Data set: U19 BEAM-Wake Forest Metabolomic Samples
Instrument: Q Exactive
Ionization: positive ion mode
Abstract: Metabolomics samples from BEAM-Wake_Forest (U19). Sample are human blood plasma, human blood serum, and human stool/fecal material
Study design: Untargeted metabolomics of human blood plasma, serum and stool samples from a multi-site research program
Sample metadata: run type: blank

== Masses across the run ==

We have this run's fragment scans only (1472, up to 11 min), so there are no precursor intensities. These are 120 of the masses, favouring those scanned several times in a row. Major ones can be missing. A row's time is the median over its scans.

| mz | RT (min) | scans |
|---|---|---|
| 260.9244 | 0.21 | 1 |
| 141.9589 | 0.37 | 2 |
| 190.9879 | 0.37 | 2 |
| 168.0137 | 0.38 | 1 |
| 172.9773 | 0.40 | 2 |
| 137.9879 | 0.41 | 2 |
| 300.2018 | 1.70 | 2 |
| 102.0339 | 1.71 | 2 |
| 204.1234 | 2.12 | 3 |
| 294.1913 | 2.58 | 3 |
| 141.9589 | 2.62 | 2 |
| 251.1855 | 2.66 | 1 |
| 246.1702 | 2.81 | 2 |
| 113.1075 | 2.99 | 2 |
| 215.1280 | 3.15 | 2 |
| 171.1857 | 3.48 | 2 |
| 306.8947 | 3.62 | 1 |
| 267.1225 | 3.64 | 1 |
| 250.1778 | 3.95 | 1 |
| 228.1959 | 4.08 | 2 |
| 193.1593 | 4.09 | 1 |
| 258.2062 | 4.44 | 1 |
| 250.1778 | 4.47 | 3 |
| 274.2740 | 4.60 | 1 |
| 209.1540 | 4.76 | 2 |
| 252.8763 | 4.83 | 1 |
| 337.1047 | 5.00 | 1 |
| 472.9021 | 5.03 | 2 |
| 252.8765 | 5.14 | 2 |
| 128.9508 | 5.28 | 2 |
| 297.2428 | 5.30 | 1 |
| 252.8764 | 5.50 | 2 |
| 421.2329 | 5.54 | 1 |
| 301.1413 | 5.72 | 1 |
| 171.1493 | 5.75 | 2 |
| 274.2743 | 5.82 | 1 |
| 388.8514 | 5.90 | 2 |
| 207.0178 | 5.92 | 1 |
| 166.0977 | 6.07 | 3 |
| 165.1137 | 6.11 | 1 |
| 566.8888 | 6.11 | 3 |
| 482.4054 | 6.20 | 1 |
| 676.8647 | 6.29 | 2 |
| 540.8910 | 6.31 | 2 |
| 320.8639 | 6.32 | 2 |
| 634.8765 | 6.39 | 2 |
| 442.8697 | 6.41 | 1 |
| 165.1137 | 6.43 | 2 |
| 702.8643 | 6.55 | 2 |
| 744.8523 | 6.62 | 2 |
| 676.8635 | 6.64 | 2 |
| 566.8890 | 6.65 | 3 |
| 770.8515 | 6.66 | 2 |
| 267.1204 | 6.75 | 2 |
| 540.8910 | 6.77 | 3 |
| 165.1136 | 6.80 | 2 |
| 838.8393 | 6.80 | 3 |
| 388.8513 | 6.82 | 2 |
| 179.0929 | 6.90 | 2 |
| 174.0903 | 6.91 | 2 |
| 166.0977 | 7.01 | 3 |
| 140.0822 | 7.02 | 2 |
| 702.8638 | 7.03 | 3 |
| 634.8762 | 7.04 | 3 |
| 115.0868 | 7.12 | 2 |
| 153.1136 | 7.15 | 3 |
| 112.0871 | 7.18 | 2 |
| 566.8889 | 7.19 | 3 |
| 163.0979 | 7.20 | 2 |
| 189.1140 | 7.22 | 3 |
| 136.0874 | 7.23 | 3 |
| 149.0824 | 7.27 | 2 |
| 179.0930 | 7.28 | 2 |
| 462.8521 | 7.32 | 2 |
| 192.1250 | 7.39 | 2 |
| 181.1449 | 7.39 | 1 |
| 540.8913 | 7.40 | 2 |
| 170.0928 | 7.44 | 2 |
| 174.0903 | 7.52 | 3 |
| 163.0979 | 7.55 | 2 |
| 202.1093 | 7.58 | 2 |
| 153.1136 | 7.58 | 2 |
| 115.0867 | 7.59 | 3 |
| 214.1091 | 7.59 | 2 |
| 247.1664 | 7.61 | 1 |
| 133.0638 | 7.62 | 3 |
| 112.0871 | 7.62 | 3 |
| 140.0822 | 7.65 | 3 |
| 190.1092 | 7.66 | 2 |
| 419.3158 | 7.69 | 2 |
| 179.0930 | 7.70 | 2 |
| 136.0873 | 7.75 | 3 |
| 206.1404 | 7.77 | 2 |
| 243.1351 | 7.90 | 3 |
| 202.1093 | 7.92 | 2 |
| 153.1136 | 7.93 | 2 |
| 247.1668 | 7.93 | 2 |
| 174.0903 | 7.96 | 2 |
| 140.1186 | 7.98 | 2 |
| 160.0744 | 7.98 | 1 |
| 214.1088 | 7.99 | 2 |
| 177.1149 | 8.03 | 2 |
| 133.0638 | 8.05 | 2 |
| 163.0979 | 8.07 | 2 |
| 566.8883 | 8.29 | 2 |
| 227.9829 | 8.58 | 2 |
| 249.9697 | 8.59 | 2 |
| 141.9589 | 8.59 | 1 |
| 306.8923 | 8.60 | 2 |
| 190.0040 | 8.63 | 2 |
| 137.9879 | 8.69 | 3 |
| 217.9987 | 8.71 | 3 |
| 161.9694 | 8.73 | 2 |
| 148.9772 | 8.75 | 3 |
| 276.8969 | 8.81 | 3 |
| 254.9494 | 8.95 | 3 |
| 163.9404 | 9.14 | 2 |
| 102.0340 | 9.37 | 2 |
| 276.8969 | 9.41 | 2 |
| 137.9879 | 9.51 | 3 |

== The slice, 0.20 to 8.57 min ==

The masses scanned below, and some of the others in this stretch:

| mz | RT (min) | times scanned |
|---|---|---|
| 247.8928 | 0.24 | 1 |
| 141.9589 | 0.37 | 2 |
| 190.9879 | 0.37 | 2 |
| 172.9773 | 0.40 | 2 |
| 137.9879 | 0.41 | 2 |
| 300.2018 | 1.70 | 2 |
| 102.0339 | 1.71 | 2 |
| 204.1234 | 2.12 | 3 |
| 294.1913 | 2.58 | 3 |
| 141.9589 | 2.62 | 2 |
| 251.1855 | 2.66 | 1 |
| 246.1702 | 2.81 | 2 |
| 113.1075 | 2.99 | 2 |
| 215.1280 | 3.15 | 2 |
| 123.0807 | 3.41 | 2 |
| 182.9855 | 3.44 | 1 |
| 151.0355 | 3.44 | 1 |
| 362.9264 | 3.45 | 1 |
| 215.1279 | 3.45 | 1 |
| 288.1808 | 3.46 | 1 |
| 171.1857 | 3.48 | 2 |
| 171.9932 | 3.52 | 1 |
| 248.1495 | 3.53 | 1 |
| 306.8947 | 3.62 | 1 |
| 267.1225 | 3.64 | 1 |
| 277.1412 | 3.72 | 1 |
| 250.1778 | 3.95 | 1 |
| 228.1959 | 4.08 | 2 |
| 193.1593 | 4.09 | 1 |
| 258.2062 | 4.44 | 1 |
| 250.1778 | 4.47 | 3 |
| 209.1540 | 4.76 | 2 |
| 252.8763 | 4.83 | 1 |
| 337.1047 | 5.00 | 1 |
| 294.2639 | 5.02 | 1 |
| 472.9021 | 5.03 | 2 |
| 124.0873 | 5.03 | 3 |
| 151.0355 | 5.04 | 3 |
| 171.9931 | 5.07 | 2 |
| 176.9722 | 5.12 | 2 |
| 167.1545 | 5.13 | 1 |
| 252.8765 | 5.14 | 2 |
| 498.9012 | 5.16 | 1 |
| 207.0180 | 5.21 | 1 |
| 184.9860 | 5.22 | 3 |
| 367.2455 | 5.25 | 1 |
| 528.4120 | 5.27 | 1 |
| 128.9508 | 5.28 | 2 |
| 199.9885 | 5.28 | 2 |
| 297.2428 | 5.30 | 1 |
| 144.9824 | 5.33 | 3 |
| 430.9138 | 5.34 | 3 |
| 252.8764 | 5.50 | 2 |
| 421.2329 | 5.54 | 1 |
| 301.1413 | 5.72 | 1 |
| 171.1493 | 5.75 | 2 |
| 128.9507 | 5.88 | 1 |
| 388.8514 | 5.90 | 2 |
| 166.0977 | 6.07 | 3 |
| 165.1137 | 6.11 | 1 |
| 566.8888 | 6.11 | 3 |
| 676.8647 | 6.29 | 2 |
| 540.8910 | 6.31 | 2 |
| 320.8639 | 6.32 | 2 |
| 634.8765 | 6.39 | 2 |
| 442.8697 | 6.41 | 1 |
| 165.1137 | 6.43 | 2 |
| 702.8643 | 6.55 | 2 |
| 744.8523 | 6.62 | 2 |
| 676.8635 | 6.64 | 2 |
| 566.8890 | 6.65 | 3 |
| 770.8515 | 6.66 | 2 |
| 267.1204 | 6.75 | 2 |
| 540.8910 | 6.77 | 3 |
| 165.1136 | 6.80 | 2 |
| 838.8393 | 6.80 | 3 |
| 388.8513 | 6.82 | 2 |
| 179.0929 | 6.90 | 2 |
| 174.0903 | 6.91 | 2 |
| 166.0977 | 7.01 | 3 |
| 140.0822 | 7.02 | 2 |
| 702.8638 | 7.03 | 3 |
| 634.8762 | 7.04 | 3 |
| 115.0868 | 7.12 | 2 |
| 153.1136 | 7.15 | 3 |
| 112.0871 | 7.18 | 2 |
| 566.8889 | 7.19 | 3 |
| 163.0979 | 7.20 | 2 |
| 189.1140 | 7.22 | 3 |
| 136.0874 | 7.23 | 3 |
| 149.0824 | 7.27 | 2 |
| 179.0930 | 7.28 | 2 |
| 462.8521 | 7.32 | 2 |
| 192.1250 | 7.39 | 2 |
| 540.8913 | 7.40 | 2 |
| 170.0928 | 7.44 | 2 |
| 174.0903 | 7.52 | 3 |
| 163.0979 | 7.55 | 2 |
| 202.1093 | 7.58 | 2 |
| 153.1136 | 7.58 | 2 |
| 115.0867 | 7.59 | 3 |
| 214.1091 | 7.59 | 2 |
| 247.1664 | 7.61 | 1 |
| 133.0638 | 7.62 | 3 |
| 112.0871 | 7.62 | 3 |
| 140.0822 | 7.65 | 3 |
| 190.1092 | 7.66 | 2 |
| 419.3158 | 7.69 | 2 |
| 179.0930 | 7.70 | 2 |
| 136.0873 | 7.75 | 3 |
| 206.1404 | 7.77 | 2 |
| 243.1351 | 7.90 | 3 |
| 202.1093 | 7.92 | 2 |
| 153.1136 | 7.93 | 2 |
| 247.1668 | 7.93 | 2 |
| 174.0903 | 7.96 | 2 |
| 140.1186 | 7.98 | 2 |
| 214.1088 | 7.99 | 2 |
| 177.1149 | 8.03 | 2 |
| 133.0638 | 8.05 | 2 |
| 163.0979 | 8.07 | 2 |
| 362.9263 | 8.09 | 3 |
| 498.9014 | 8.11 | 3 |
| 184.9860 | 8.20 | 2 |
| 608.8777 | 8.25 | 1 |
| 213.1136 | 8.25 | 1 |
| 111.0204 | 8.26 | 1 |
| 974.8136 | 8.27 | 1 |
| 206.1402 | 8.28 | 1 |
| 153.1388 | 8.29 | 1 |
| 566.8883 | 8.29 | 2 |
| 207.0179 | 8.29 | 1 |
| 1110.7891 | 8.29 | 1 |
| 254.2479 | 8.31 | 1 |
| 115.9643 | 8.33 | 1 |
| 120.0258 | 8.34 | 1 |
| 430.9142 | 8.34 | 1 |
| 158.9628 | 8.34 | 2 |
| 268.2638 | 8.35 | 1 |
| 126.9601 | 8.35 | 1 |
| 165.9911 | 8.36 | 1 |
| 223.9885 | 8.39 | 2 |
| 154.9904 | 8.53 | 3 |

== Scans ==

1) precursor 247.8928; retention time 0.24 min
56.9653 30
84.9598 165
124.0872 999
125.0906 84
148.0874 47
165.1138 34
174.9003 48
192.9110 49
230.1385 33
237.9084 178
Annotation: Likely inorganic or metal-containing ion. Confidence 0.80.

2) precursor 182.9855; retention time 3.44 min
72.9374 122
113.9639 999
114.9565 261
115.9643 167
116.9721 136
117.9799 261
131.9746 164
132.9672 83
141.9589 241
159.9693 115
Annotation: Likely inorganic or metal-containing ion. Confidence 0.80.

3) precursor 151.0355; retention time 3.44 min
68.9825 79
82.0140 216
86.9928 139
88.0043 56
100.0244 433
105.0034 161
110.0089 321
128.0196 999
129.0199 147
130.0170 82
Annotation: Likely magnesium adduct ion: MgC5H7N2O2+. Confidence 0.79.

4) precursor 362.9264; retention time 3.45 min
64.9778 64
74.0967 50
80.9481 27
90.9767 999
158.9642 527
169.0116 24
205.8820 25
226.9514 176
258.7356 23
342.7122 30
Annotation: Likely salt cluster ion. Confidence 0.94.

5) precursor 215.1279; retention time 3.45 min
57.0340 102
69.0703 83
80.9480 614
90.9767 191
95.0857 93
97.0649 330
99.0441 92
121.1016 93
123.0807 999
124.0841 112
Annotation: Ion C11H19O4+, likely [M+H]+ of C11H18O4; structure open. Confidence 0.82.
Chance of each structure for C11H18O4 [M+H]+:
  COC1OC2(C)CC3CCCCC31OO2, p=0.13
  not listed, p=0.87
Peak assignments:
  57.0340 C3H5O+ loss of C8H14O3
  69.0703 C5H9+ loss of C6H10O4
  95.0857 C7H11+ loss of C4H8O4
  97.0649 C6H9O+ loss of C5H10O3
  99.0441 C5H7O2+ loss of C6H12O2
  121.1016 C9H13+ loss of C2H6O4
  123.0807 C8H11O+ loss of C3H8O3

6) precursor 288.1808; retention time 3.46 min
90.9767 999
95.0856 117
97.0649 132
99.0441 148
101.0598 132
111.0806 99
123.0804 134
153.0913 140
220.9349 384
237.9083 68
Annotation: Ion formula probably C14H26NO5+. This ion alone may not settle the call. Some main peaks are unassigned, so the spectrum may be mixed.

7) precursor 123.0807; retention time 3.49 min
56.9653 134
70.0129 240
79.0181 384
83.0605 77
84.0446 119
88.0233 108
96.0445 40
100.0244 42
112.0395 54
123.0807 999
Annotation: Ion C8H11O+, likely [M+H]+ of C8H10O; structure open.

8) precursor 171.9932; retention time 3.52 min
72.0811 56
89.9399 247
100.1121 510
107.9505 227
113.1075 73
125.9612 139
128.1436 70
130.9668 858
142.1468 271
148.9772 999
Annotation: Likely inorganic or metal-containing ion. Confidence 0.80.

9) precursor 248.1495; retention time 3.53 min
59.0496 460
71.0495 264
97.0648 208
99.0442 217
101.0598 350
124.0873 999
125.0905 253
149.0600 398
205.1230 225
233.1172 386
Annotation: Ion formula probably C11H22NO5+.

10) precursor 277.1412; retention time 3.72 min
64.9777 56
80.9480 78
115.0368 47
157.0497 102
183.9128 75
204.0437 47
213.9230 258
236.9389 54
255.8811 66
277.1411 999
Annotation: Ion formula probably C14H22NaO4+. This ion alone may not settle the call.

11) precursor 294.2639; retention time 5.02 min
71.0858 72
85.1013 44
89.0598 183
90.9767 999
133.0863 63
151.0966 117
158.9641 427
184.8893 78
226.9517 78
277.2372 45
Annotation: Ion C15H36NO4+, likely [M+NH4]+ of C15H32O4; structure open. Some main peaks are unassigned, so the spectrum may be mixed.

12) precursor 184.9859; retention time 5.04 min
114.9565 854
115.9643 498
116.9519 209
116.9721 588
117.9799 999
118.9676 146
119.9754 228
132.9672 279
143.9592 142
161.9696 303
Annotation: Likely inorganic or metal-containing ion. Confidence 0.80.

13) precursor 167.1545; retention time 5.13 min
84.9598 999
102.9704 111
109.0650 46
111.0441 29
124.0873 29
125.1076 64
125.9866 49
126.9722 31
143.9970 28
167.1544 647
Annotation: Ion formula probably C10H19N2+. The call may need more than this one scan. Some main peaks are unassigned, so the spectrum may be mixed.

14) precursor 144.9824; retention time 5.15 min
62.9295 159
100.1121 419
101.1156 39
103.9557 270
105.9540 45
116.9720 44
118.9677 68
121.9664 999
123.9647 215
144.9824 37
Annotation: Likely inorganic or metal-containing ion. Confidence 0.80.

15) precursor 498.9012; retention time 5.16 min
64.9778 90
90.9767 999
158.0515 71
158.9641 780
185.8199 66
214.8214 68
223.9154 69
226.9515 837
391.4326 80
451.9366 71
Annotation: Likely salt cluster ion. Confidence 0.96.

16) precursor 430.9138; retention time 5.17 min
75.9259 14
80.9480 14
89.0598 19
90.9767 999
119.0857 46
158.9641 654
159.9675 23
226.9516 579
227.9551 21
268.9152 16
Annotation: Likely salt cluster ion. Confidence 0.84.

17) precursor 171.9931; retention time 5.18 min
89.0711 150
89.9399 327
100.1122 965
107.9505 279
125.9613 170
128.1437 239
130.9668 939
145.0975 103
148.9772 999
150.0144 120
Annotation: Likely inorganic or metal-containing ion. Confidence 0.80.

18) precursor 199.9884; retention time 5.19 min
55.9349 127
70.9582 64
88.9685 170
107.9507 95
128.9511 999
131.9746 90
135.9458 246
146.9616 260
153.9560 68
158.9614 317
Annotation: Likely inorganic or metal-containing ion. Confidence 0.80.

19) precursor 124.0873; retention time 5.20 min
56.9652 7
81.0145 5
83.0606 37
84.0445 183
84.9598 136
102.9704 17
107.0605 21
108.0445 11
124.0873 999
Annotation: Ion formula probably C6H10N3+. The call may need more than this one scan.

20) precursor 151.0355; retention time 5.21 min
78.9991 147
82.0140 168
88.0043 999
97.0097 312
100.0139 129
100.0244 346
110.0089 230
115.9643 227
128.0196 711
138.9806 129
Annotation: Likely magnesium adduct ion: MgC5H7N2O2+. This scan alone may not settle the call. Confidence 0.77.

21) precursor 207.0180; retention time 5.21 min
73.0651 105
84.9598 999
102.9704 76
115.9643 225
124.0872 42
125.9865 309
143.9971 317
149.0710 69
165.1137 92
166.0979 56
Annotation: Likely inorganic or metal-containing ion. Confidence 0.80.

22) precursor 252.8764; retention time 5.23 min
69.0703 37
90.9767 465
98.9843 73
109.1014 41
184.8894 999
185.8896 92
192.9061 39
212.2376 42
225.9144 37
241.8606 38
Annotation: Likely inorganic or metal-containing ion. Confidence 0.80.

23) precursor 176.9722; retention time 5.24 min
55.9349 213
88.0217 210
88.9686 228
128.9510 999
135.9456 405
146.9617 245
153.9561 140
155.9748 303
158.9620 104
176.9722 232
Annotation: Likely inorganic or metal-containing ion. Confidence 0.80.

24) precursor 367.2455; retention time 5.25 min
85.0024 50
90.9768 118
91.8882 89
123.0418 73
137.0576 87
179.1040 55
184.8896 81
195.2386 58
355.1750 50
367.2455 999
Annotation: Ion formula probably C19H36NaO5+. This ion alone may not settle the call.

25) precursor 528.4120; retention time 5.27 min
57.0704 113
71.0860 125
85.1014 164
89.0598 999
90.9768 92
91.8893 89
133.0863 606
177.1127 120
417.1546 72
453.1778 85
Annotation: Tentatively CCCCCCCCCCOCCOCCOCCOCCOCCOCCOCCOCCO or a related isomer (C26H54O9, [M+NH4]+). Confidence 0.68. Class: Organooxygen compounds.
Peak assignments:
  57.0704 C4H9+
  71.0860 C5H11+
  85.1014 C6H13+
  89.0598 C4H9O2+
  133.0863 C6H13O3+
  177.1127 C8H17O4+

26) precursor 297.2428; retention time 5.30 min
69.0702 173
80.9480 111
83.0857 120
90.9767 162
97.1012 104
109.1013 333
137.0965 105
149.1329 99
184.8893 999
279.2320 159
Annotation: Ion formula C18H33O3+; adduct and structure open. Some main peaks are unassigned, so the spectrum may be mixed.

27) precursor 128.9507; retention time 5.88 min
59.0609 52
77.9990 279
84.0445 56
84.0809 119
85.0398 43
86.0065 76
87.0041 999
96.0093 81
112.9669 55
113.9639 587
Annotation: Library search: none. Formula: undetermined.

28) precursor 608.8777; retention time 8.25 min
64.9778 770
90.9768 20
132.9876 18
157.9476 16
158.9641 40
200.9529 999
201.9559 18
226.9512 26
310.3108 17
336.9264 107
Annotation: Likely inorganic or metal-containing ion. Confidence 0.80.

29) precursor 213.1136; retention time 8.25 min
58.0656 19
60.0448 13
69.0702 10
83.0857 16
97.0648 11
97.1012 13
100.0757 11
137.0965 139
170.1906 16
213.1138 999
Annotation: Ion formula probably C12H13N4+. This scan alone may not settle the call.

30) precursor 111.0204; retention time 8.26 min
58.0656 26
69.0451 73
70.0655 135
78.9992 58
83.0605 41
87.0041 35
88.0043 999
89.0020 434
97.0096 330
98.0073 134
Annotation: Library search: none. Formula: undetermined.

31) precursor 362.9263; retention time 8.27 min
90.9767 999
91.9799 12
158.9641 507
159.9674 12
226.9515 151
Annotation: Likely salt cluster ion. Confidence 0.94.

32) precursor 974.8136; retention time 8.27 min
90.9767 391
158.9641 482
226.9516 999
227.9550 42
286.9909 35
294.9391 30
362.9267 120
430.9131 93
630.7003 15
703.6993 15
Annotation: Likely salt cluster ion. Confidence 0.88.

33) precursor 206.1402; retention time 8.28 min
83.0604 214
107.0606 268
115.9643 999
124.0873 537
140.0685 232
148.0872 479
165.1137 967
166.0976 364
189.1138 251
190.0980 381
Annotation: Ion formula C10H16N5+; adduct and structure open. Confidence 0.93.
Peak assignments:
  83.0604 C4H7N2+ loss of C6H9N3
  107.0606 C6H7N2+ loss of C4H9N3
  124.0873 C6H10N3+ loss of C4H6N2
  148.0872 C8H10N3+ loss of C2H6N2
  165.1137 C8H13N4+ loss of C2H3N
  189.1138 C10H13N4+ loss of NH3

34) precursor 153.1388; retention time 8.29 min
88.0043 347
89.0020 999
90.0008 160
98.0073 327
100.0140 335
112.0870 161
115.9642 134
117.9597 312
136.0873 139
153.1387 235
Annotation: Ion formula C9H17N2+; adduct and structure open. This scan alone may not settle the call. Some main peaks are unassigned, so the spectrum may be mixed.

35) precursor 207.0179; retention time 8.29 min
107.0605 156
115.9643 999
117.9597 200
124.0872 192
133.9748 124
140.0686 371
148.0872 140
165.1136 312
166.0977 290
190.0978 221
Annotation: Likely inorganic or metal-containing ion. This scan alone may not settle the call. Confidence 0.78.

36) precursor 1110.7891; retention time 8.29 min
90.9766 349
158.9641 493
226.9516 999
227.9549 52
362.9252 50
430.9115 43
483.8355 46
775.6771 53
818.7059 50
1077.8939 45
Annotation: Likely salt cluster ion. Confidence 0.89.

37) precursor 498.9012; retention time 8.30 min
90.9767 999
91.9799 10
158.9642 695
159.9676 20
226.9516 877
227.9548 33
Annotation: Likely salt cluster ion. Confidence 0.96.

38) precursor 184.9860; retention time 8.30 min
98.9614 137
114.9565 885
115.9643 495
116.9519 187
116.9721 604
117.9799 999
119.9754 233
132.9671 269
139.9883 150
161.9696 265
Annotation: Likely inorganic or metal-containing ion. Confidence 0.80.

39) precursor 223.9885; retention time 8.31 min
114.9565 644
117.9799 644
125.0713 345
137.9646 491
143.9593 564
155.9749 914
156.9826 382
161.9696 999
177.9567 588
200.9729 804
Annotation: Likely inorganic or metal-containing ion. Confidence 0.80.

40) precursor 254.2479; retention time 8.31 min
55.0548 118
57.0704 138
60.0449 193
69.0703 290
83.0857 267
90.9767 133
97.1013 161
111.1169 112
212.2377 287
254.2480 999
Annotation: Ion C16H32NO+, likely [M+H]+ of C16H31NO; structure open. Confidence 0.79.
Peak assignments:
  55.0548 C4H7+ loss of C12H25NO
  57.0704 C4H9+ loss of C12H23NO
  60.0449 C2H6NO+ loss of C14H26
  69.0703 C5H9+ loss of C11H23NO
  83.0857 C6H11+ loss of C10H21NO
  97.1013 C7H13+ loss of C9H19NO
  111.1169 C8H15+ loss of C8H17NO
  212.2377 C14H30N+ loss of C2H2O
  254.2480 C16H32NO+ (precursor)

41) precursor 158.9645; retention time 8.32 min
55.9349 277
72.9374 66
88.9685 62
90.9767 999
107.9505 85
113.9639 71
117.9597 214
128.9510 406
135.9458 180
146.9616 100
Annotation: Likely salt cluster ion. Confidence 0.80.

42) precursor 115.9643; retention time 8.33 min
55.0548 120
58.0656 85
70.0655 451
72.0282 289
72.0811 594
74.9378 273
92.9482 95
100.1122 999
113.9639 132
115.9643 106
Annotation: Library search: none. Formula: undetermined.

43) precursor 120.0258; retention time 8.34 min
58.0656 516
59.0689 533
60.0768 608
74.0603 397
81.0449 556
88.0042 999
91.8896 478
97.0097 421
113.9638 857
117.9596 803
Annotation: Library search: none. Formula: undetermined.

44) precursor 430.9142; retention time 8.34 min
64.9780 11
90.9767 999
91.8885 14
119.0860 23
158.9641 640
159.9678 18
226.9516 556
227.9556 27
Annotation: Likely salt cluster ion. Confidence 0.84.

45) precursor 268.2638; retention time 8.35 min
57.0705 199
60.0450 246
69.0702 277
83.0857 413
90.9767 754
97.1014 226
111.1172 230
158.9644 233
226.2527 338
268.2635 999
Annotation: Ion formula probably C17H34NO+. Confidence 0.80.
Chance of each structure for C17H33NO [M+H]+:
  N-[(E)-pentadec-2-enyl]acetamide, CCCCCCCCCCCCC=CCNC(C)=O, p=0.37
  not listed, p=0.63
Peak assignments:
  57.0705 C4H9+
  60.0450 C2H6NO+
  69.0702 C5H9+ loss of C12H25NO
  83.0857 C6H11+ loss of C11H23NO
  97.1014 C7H13+ loss of C10H21NO
  111.1172 C8H15+ loss of C9H19NO
  226.2527 C15H32N+ loss of C2H2O
  268.2635 C17H34NO+ (precursor)

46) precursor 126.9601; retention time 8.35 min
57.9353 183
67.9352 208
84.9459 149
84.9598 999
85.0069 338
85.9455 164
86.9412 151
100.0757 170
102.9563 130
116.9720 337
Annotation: Likely inorganic or metal-containing ion. This scan alone may not settle the call. Confidence 0.78.

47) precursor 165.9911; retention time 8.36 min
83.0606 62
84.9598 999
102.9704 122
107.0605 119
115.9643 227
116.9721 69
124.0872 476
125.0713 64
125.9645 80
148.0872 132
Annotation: Likely inorganic or metal-containing ion. This scan alone may not settle the call. Confidence 0.78.

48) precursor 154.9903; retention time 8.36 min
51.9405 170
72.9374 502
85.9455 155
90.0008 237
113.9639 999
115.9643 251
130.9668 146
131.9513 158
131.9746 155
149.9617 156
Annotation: Likely inorganic or metal-containing ion. Confidence 0.80.

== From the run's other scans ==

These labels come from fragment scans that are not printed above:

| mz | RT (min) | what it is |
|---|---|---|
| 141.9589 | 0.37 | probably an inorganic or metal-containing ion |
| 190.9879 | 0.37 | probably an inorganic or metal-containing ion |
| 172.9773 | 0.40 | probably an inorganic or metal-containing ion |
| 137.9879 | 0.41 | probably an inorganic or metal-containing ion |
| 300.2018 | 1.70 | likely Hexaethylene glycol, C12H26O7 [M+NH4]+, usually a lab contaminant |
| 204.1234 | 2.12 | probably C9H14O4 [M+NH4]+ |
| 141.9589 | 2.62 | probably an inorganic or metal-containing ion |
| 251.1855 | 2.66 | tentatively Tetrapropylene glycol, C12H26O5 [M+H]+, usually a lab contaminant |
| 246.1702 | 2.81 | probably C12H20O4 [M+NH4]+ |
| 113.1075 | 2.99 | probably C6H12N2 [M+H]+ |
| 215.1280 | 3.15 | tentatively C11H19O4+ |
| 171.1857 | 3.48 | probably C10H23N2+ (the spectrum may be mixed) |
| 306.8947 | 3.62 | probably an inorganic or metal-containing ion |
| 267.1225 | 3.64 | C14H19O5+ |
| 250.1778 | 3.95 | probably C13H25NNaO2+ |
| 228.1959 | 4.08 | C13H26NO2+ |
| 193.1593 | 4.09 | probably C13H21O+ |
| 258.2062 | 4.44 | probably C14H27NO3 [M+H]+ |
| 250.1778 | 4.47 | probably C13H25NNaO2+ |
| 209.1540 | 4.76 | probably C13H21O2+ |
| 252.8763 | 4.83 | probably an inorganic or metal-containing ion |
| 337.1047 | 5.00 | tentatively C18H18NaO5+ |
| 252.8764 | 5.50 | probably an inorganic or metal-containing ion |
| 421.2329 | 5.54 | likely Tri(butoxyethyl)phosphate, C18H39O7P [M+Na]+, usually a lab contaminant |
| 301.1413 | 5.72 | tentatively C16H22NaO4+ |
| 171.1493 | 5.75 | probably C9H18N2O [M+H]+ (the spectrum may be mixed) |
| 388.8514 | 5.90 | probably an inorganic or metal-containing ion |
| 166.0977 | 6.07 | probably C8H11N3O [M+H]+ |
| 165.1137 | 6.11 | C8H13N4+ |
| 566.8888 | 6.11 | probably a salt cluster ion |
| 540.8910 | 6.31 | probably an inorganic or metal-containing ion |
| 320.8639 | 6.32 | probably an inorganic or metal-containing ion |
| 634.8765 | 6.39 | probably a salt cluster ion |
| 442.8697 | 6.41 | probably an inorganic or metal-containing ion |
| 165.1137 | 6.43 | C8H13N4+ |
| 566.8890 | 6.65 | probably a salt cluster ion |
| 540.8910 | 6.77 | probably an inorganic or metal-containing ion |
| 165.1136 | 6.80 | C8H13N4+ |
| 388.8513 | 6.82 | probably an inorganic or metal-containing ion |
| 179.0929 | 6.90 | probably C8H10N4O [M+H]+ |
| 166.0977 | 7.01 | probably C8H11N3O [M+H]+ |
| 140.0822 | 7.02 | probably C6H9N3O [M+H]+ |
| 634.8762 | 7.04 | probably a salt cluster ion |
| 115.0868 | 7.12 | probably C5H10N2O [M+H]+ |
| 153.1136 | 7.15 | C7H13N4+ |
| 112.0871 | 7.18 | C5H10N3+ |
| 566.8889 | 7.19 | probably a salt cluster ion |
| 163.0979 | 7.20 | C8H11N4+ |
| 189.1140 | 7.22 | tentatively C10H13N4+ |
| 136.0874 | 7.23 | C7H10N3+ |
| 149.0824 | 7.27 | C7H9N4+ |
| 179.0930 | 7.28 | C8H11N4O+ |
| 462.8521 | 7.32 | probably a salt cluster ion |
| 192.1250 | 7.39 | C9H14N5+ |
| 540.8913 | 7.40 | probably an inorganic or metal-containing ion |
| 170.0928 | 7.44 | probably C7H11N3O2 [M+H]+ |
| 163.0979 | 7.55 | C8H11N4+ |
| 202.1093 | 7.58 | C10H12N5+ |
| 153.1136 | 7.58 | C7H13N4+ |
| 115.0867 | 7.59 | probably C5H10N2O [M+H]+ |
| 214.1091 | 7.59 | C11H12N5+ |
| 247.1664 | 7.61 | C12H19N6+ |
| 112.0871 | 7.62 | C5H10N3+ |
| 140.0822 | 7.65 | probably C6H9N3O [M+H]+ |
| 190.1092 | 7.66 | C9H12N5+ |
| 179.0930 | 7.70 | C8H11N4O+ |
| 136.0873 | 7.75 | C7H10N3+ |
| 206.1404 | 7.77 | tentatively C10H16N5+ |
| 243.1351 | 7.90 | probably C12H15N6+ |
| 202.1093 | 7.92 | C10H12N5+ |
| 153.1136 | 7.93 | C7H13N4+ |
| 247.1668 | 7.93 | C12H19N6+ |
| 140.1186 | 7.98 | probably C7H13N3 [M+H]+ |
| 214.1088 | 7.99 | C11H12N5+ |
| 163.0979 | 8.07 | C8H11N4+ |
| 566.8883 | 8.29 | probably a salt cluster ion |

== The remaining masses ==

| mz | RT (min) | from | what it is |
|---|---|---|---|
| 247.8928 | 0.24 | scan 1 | probably an inorganic or metal-containing ion |
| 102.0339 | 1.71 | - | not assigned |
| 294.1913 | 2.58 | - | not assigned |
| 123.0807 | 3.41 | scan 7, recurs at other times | probably C8H10O [M+H]+ (perhaps background, or a peak's tail) |
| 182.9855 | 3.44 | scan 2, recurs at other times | probably an inorganic or metal-containing ion (perhaps background, or a peak's tail) |
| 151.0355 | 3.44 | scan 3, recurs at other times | probably a magnesium adduct ion (perhaps background, or a peak's tail) |
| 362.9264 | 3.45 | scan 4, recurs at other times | probably a salt cluster ion (perhaps background, or a peak's tail) |
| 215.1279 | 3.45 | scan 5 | probably C11H18O4 [M+H]+ |
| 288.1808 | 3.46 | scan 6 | tentatively C14H26NO5+ (the spectrum may be mixed) |
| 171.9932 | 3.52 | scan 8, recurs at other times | probably an inorganic or metal-containing ion (perhaps background, or a peak's tail) |
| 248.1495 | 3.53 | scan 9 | tentatively C11H22NO5+ |
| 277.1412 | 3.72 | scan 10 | tentatively C14H22NaO4+ |
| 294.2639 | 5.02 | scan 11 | probably C15H32O4 [M+NH4]+ (the spectrum may be mixed) |
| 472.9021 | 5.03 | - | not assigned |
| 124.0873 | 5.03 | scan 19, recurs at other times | tentatively C6H10N3+ (perhaps background, or a peak's tail) |
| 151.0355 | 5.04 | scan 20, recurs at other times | probably a magnesium adduct ion (perhaps background, or a peak's tail) |
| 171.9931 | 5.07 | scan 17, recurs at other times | probably an inorganic or metal-containing ion (perhaps background, or a peak's tail) |
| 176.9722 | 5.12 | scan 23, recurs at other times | probably an inorganic or metal-containing ion (perhaps background, or a peak's tail) |
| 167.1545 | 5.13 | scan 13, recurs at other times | tentatively C10H19N2+ (the spectrum may be mixed) (perhaps background, or a peak's tail) |
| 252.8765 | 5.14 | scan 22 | probably an inorganic or metal-containing ion |
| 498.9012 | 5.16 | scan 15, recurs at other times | probably a salt cluster ion (perhaps background, or a peak's tail) |
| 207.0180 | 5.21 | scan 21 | probably an inorganic or metal-containing ion |
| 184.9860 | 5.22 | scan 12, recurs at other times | probably an inorganic or metal-containing ion (perhaps background, or a peak's tail) |
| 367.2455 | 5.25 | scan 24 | tentatively C19H36NaO5+ |
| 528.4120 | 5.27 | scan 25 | tentatively CCCCCCCCCCOCCOCCOCCOCCOCCOCCOCCOCCO or an isomer, C26H54O9 [M+NH4]+, usually a lab contaminant |
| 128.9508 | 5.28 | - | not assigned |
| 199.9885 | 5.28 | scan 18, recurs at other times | probably an inorganic or metal-containing ion (perhaps background, or a peak's tail) |
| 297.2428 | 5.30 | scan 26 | probably C18H33O3+ (the spectrum may be mixed) |
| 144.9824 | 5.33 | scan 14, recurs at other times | probably an inorganic or metal-containing ion (perhaps background, or a peak's tail) |
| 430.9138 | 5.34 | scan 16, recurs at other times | probably a salt cluster ion (perhaps background, or a peak's tail) |
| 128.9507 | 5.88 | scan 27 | not assigned |
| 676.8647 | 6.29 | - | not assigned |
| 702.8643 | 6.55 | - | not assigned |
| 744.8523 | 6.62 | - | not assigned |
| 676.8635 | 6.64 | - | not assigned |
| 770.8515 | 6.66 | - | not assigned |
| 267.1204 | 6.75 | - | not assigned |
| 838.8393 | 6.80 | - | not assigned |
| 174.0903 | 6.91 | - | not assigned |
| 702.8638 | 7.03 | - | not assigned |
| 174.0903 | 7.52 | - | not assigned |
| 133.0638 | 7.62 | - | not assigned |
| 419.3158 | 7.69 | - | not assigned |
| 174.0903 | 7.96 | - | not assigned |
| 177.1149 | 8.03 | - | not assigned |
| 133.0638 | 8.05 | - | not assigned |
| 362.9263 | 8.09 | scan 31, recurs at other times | probably a salt cluster ion (perhaps background, or a peak's tail) |
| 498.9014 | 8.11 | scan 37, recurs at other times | probably a salt cluster ion (perhaps background, or a peak's tail) |
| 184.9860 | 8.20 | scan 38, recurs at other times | probably an inorganic or metal-containing ion (perhaps background, or a peak's tail) |
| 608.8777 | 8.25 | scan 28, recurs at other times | probably an inorganic or metal-containing ion (perhaps background, or a peak's tail) |
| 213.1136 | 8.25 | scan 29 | tentatively C12H13N4+ |
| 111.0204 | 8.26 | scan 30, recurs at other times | not assigned (perhaps background, or a peak's tail) |
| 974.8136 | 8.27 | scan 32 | probably a salt cluster ion |
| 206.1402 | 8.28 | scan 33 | C10H16N5+ |
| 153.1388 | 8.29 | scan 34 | probably C9H17N2+ (the spectrum may be mixed) |
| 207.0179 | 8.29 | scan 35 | probably an inorganic or metal-containing ion |
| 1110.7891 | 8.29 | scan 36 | probably a salt cluster ion |
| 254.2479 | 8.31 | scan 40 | probably C16H31NO [M+H]+ |
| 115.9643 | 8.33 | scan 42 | not assigned |
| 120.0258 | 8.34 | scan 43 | not assigned |
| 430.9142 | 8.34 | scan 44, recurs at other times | probably a salt cluster ion (perhaps background, or a peak's tail) |
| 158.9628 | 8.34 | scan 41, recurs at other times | probably a salt cluster ion (perhaps background, or a peak's tail) |
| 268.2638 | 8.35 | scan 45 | tentatively C17H34NO+ |
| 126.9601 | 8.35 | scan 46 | probably an inorganic or metal-containing ion |
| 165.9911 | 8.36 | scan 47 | probably an inorganic or metal-containing ion |
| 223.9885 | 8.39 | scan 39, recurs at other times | probably an inorganic or metal-containing ion (perhaps background, or a peak's tail) |
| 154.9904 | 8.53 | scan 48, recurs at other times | probably an inorganic or metal-containing ion (perhaps background, or a peak's tail) |